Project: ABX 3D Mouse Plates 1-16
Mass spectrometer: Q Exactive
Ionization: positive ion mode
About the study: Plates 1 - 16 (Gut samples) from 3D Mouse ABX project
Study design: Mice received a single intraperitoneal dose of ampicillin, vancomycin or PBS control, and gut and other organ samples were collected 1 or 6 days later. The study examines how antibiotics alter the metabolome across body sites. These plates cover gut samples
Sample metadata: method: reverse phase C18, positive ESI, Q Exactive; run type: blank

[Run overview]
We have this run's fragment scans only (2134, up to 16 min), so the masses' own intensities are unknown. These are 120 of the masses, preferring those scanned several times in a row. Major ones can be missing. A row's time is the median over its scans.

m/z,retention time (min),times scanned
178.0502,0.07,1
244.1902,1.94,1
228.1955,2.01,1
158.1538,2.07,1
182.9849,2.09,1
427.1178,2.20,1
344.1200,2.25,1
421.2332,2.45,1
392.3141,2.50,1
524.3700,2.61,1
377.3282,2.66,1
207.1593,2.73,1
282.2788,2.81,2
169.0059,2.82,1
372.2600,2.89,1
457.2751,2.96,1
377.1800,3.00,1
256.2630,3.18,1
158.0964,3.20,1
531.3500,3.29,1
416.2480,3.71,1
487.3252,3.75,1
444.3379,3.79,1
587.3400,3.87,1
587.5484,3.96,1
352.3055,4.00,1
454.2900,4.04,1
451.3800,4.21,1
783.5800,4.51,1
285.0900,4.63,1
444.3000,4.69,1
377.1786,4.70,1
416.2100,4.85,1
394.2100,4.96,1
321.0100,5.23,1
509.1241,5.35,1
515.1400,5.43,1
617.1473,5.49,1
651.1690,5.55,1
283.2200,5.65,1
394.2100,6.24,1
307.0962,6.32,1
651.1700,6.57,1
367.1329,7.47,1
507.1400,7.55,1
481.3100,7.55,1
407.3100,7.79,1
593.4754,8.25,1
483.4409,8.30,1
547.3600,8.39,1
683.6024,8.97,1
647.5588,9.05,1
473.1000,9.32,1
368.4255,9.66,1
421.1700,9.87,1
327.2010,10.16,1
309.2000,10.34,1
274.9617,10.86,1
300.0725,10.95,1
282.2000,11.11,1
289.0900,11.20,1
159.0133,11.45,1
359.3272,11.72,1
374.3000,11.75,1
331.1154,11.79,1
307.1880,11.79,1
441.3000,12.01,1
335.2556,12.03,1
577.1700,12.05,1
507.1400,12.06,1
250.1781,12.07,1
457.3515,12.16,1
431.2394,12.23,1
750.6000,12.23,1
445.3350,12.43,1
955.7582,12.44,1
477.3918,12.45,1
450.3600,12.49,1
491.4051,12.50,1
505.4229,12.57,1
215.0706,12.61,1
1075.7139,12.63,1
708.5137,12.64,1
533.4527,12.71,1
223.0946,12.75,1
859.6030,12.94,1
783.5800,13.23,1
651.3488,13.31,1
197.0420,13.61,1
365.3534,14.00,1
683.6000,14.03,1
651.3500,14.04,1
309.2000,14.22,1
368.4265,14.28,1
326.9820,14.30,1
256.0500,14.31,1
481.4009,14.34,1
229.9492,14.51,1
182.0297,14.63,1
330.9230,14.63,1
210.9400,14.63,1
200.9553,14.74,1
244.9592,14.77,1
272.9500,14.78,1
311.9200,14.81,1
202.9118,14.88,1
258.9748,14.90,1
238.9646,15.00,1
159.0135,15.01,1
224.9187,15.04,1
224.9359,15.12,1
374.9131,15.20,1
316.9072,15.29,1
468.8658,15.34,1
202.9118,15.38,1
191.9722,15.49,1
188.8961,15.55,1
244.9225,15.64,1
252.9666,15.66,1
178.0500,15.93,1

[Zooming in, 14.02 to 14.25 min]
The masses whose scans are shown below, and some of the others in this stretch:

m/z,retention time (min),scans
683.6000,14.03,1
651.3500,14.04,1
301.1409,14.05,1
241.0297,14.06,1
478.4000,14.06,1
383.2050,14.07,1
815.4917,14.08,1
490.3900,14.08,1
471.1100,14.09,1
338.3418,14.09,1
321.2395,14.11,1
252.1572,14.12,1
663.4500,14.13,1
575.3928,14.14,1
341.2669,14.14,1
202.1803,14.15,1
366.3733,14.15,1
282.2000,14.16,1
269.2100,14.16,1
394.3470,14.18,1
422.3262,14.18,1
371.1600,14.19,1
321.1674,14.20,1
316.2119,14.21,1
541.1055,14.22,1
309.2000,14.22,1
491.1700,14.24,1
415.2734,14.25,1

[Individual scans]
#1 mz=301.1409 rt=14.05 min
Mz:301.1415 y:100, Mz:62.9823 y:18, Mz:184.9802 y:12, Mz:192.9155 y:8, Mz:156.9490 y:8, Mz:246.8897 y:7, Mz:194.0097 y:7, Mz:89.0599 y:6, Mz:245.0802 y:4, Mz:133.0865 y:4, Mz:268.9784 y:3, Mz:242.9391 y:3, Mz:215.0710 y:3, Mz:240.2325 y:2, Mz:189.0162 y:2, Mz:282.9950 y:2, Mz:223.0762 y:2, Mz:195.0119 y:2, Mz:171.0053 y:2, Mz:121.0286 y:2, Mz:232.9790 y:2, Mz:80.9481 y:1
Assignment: C16H22NaO4+; most likely C16H22O4 as [M+Na]+. No structure assigned.

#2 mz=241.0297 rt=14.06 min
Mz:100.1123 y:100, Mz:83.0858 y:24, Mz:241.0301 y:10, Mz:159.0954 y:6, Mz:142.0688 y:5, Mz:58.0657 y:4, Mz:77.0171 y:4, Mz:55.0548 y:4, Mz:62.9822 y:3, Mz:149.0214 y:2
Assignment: No formula scored well. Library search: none.

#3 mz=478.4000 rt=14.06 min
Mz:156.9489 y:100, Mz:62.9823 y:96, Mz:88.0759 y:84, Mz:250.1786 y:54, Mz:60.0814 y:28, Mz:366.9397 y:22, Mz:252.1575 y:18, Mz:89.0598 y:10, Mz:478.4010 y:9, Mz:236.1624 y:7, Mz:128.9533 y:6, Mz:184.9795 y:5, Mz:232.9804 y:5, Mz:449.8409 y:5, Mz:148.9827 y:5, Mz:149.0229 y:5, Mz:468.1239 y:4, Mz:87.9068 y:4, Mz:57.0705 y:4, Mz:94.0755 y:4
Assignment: Fragments with one fitting formula: 89.0598 C4H9O2+, 88.0759 C4H10NO+, 60.0814 C3H10N+. No formula scored well. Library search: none.

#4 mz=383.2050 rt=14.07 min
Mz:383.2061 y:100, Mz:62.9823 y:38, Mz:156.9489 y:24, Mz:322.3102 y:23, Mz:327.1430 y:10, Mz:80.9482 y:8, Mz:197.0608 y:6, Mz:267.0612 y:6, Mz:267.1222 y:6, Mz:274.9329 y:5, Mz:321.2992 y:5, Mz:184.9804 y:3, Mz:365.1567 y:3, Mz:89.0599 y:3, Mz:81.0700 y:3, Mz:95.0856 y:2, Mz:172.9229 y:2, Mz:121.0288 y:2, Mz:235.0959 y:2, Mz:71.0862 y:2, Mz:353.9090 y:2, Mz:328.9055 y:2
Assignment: Neutral losses: C4H8 to 327.1430. Fragments with one fitting formula: 95.0856 C7H11+, 89.0599 C4H9O2+, 81.0700 C6H9+, 71.0862 C5H11+. No formula scored well. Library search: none.

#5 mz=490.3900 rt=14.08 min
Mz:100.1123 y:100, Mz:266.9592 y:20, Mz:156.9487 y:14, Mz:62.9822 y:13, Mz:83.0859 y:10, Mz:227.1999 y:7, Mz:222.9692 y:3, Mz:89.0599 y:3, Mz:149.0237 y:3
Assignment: Tentative composition C30H52NO4+. Estimated probability 0.87.
Assigned peaks:
227.1999: C14H27O2+
100.1123: C6H14N+
83.0859: C6H11+

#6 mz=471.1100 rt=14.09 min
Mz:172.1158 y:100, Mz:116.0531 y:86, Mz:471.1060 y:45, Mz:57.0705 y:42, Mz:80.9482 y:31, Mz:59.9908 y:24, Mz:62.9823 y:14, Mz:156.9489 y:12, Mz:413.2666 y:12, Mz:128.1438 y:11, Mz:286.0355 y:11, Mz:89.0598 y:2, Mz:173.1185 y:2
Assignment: Fragments with one fitting formula: 128.1438 C8H18N+, 57.0705 C4H9+. No formula scored well. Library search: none.

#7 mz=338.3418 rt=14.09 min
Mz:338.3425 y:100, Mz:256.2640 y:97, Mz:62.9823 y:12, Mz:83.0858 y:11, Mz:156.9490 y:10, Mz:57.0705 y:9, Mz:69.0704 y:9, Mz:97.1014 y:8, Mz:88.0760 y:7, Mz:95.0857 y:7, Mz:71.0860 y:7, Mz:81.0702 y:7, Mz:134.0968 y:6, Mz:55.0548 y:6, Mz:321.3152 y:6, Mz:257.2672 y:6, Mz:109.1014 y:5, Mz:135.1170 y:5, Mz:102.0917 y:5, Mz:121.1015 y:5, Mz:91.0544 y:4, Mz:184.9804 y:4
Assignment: C22H44NO+; most likely C22H43NO as [M+H]+. No structure assigned. Estimated probability 0.91.
Structure candidates for C22H43NO [M+H]+, most likely first:
N-cyclohexylhexadecanamide, CCCCCCCCCCCCCCCC(=O)NC1CCCCC1: 15%
something else: 85%
Assigned peaks:
338.3425: C22H44NO+ precursor
321.3152: C22H41O+ (loss of NH3)
256.2640: C16H34NO+ (loss of C6H10)
135.1170: C10H15+
121.1015: C9H13+
109.1014: C8H13+
102.0917: C5H12NO+
97.1014: C7H13+
95.0857: C7H11+
91.0544: C7H7+
88.0760: C4H10NO+
83.0858: C6H11+
81.0702: C6H9+
71.0860: C5H11+
69.0704: C5H9+
57.0705: C4H9+
55.0548: C4H7+

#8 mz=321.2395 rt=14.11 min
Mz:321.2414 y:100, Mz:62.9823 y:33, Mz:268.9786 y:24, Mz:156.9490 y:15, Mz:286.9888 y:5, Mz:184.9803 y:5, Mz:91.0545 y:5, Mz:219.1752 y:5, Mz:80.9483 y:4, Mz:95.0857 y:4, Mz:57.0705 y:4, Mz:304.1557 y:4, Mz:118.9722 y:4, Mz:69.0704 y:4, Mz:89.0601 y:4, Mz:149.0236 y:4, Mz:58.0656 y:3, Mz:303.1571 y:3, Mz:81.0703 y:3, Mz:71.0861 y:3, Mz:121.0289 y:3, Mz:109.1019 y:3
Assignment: Tentative composition C18H34NaO3+. The call may need more than this one scan.

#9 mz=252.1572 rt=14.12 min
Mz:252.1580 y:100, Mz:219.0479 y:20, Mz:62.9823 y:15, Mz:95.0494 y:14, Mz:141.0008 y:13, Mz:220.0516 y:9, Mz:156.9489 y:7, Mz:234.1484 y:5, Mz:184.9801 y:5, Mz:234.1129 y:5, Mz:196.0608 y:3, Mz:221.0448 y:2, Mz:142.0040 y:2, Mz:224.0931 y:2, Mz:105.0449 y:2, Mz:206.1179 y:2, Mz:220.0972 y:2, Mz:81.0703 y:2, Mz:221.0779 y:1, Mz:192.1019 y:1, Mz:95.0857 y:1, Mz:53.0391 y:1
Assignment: Fragments with one fitting formula: 95.0857 C7H11+, 81.0703 C6H9+. No formula scored well. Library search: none.

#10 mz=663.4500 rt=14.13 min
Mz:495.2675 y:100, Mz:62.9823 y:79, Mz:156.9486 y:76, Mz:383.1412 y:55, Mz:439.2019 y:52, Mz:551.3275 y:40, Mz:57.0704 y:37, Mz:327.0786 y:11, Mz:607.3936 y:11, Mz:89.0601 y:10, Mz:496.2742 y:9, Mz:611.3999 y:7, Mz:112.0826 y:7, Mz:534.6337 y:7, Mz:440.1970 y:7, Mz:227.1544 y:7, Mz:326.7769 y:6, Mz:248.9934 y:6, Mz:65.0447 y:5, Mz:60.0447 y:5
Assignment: Tentative composition C42H64O4P+. The call may need more than this one scan. Estimated probability 0.56.
Structure candidates for C42H63O4P [M+H]+, most likely first:
Tris(2,4-di-tert-butylphenyl)phosphate, CC(C)(C)c1ccc(OP(=O)(Oc2ccc(C(C)(C)C)cc2C(C)(C)C)Oc2ccc(C(C)(C)C)cc2C(C)(C)C)c(C(C)(C)C)c1: 10%
tris[4-(2,4,4-trimethylpentan-2-yl)phenyl] phosphate, CC(C)(C)CC(C)(C)c1ccc(OP(=O)(Oc2ccc(C(C)(C)CC(C)(C)C)cc2)Oc2ccc(C(C)(C)CC(C)(C)C)cc2)cc1: 3%
tris(4-octylphenyl) phosphate, CCCCCCCCc1ccc(OP(=O)(Oc2ccc(CCCCCCCC)cc2)Oc2ccc(CCCCCCCC)cc2)cc1: 3%
something else: 84%
Assigned peaks:
607.3936: C38H56O4P+ (loss of C4H8)
551.3275: C34H48O4P+
495.2675: C30H40O4P+
439.2019: C26H32O4P+
383.1412: C22H24O4P+
327.0786: C18H16O4P+
57.0704: C4H9+

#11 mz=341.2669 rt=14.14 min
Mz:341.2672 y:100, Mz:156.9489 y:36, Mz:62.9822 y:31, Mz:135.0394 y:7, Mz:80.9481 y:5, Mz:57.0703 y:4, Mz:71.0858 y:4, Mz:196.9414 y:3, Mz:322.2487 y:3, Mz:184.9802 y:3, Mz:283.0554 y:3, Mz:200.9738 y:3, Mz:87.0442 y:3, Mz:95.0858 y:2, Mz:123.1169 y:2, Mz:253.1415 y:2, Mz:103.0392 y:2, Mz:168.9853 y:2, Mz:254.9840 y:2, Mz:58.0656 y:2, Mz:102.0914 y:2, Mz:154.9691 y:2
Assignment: Fragments with one fitting formula: 123.1169 C9H15+, 95.0858 C7H11+, 87.0442 C4H7O2+, 71.0858 C5H11+, 57.0703 C4H9+. No formula scored well. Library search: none.

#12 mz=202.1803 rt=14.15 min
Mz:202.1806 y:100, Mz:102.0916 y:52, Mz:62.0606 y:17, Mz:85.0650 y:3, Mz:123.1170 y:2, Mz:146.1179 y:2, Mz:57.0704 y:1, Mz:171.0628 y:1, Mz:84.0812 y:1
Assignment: Neutral formula C11H23NO2 ([M+H]+); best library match 4-Hydroxy-1-(2-hydroxyethyl)-2,2,6,6-tetramethylpiperidine, SMILES CC1(C)CC(O)CC(C)(C)N1CCO.
Assigned peaks:
202.1806: C11H24NO2+ precursor
146.1179: C7H16NO2+ (loss of C4H8)
123.1170: C9H15+
102.0916: C5H12NO+
85.0650: C5H9O+
84.0812: C5H10N+ tetrahydropyridinium (piperidine type)
62.0606: C2H8NO+

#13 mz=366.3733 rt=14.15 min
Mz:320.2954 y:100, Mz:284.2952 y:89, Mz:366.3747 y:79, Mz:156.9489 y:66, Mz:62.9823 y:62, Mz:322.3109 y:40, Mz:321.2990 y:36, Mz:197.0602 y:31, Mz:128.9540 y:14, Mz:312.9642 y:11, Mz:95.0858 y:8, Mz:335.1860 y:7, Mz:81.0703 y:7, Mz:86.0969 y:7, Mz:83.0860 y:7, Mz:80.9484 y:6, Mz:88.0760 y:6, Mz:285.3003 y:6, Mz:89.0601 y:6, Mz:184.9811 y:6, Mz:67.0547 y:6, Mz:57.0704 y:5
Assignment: C24H48NO+; most likely C24H47NO as [M+H]+. No structure assigned. Some main peaks are unassigned, so the spectrum may be mixed.

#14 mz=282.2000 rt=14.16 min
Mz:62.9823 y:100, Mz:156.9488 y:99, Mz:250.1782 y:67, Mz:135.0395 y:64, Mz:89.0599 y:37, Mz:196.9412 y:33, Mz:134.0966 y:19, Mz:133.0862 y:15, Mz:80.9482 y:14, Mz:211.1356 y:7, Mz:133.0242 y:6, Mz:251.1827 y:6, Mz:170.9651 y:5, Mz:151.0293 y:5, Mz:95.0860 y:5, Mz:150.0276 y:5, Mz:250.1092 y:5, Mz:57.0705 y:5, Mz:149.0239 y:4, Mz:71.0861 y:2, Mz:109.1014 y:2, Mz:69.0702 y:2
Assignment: Fragments with one fitting formula: 134.0966 C9H12N+, 95.0860 C7H11+. No formula scored well. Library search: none.

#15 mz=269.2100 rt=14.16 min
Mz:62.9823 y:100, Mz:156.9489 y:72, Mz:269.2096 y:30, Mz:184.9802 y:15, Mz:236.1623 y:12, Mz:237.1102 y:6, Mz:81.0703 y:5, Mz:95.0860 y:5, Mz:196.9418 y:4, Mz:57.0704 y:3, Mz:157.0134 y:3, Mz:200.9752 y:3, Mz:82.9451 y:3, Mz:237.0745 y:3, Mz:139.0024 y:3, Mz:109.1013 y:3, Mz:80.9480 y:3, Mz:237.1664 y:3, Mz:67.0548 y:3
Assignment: Fragments with one fitting formula: 95.0860 C7H11+, 81.0703 C6H9+. No formula scored well. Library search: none.

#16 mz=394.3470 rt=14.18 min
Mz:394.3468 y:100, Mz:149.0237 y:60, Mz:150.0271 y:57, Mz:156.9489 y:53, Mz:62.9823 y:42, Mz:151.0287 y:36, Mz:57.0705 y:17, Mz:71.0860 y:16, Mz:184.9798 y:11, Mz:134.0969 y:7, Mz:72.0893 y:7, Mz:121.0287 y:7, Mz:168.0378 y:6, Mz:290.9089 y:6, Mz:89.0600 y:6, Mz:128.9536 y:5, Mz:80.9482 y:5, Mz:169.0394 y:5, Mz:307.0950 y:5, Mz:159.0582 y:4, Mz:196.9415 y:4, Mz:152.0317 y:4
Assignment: Tentative composition C28H44N+. The call may need more than this one scan.

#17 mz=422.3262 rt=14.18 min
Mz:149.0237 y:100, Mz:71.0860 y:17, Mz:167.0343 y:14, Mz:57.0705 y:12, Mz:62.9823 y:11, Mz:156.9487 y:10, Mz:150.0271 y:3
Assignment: C25H44NO4+; most likely C25H40O4 as [M+NH4]+. No structure assigned. Estimated probability 0.93. Class: Benzene and substituted derivatives.
Assigned peaks:
167.0343: C8H7O4+
149.0237: C8H5O3+
71.0860: C5H11+
57.0705: C4H9+

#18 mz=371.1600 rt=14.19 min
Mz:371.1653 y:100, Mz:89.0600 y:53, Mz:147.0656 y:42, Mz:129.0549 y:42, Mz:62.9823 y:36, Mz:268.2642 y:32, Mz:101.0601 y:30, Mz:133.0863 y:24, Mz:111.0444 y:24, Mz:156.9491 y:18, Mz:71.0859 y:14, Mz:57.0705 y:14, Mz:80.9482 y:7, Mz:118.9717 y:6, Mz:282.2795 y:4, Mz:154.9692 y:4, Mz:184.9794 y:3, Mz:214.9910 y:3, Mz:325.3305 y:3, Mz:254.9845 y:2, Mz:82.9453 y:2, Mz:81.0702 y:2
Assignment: Fragments with one fitting formula: 89.0600 C4H9O2+, 71.0859 C5H11+, 57.0705 C4H9+. Ranked ion formulas (unconfirmed): C20H23N2O5+, score 0.42. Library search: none.

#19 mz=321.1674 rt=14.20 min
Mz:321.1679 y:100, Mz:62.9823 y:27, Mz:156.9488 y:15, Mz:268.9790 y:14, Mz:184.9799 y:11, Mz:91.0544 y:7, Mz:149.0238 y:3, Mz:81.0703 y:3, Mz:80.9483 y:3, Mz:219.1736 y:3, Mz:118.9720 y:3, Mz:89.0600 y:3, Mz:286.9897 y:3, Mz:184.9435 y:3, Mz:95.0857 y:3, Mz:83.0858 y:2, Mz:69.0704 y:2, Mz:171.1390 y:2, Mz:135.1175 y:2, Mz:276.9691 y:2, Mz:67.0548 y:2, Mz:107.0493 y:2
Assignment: The ion is C16H26NaO5+. Another ion of the same compound would help confirm this.

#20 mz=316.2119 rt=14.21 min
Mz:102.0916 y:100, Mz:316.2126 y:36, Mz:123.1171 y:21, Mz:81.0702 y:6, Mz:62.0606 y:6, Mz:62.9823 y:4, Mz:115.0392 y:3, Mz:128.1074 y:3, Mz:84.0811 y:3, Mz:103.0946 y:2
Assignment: C16H30NO5+; most likely C16H29NO5 as [M+H]+. No structure assigned. Estimated probability 0.91. Class: Fatty Acyls.
Structure candidates for C16H29NO5 [M+H]+, most likely first:
COC(=O)CCC(=O)OCCN1C(C)(C)CC(O)CC1(C)C: 11%
CC1(C)CC(OC(=O)CCCC(=O)O)CC(C)(C)N1CCO (in silico): 3%
COC(=O)CCC(=O)OC1CC(C)(C)N(CCO)C(C)(C)C1 (in silico): 3%
something else: 83%
Assigned peaks:
316.2126: C16H30NO5+ precursor
123.1171: C9H15+
102.0916: C5H12NO+
81.0702: C6H9+
62.0606: C2H8NO+

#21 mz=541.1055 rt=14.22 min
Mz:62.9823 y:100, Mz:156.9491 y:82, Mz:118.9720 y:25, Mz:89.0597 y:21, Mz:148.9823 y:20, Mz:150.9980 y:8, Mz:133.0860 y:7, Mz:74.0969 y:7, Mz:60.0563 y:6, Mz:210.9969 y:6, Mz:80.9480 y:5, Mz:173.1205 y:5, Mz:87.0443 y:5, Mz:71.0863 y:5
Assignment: Fragments with one fitting formula: 89.0597 C4H9O2+, 74.0969 C4H12N+. No formula scored well. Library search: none.

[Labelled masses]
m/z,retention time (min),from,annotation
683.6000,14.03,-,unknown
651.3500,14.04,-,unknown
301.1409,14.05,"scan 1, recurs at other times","probably C16H22O4 [M+Na]+ (perhaps background, or a peak's tail)"
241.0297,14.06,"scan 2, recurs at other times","unknown (perhaps background, or a peak's tail)"
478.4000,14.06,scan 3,unknown
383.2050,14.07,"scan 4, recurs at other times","unknown (perhaps background, or a peak's tail)"
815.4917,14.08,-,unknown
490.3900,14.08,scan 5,tentatively C30H52NO4+
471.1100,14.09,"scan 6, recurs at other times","unknown (perhaps background, or a peak's tail)"
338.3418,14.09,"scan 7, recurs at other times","probably C22H43NO [M+H]+ (perhaps background, or a peak's tail)"
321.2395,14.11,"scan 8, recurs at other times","tentatively C18H34NaO3+ (perhaps background, or a peak's tail)"
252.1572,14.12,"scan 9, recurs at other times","unknown (perhaps background, or a peak's tail)"
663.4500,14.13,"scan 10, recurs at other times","tentatively C42H64O4P+ (perhaps background, or a peak's tail)"
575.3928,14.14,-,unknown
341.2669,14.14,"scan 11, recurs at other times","unknown (perhaps background, or a peak's tail)"
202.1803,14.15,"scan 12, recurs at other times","putatively 4-Hydroxy-1-(2-hydroxyethyl)-2,2,6,6-tetramethylpiperidine, C11H23NO2 [M+H]+, usually a lab contaminant (perhaps background, or a peak's tail)"
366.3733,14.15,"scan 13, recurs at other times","probably C24H47NO [M+H]+ (the spectrum may be mixed) (perhaps background, or a peak's tail)"
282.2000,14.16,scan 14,unknown
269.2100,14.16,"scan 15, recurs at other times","unknown (perhaps background, or a peak's tail)"
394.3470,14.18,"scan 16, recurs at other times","tentatively C28H44N+ (perhaps background, or a peak's tail)"
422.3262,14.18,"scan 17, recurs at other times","probably C25H40O4 [M+NH4]+ (perhaps background, or a peak's tail)"
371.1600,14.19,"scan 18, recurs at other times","unknown (perhaps background, or a peak's tail)"
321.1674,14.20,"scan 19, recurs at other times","probably C16H26NaO5+ (perhaps background, or a peak's tail)"
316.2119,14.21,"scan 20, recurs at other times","probably C16H29NO5 [M+H]+ (perhaps background, or a peak's tail)"
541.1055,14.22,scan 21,unknown
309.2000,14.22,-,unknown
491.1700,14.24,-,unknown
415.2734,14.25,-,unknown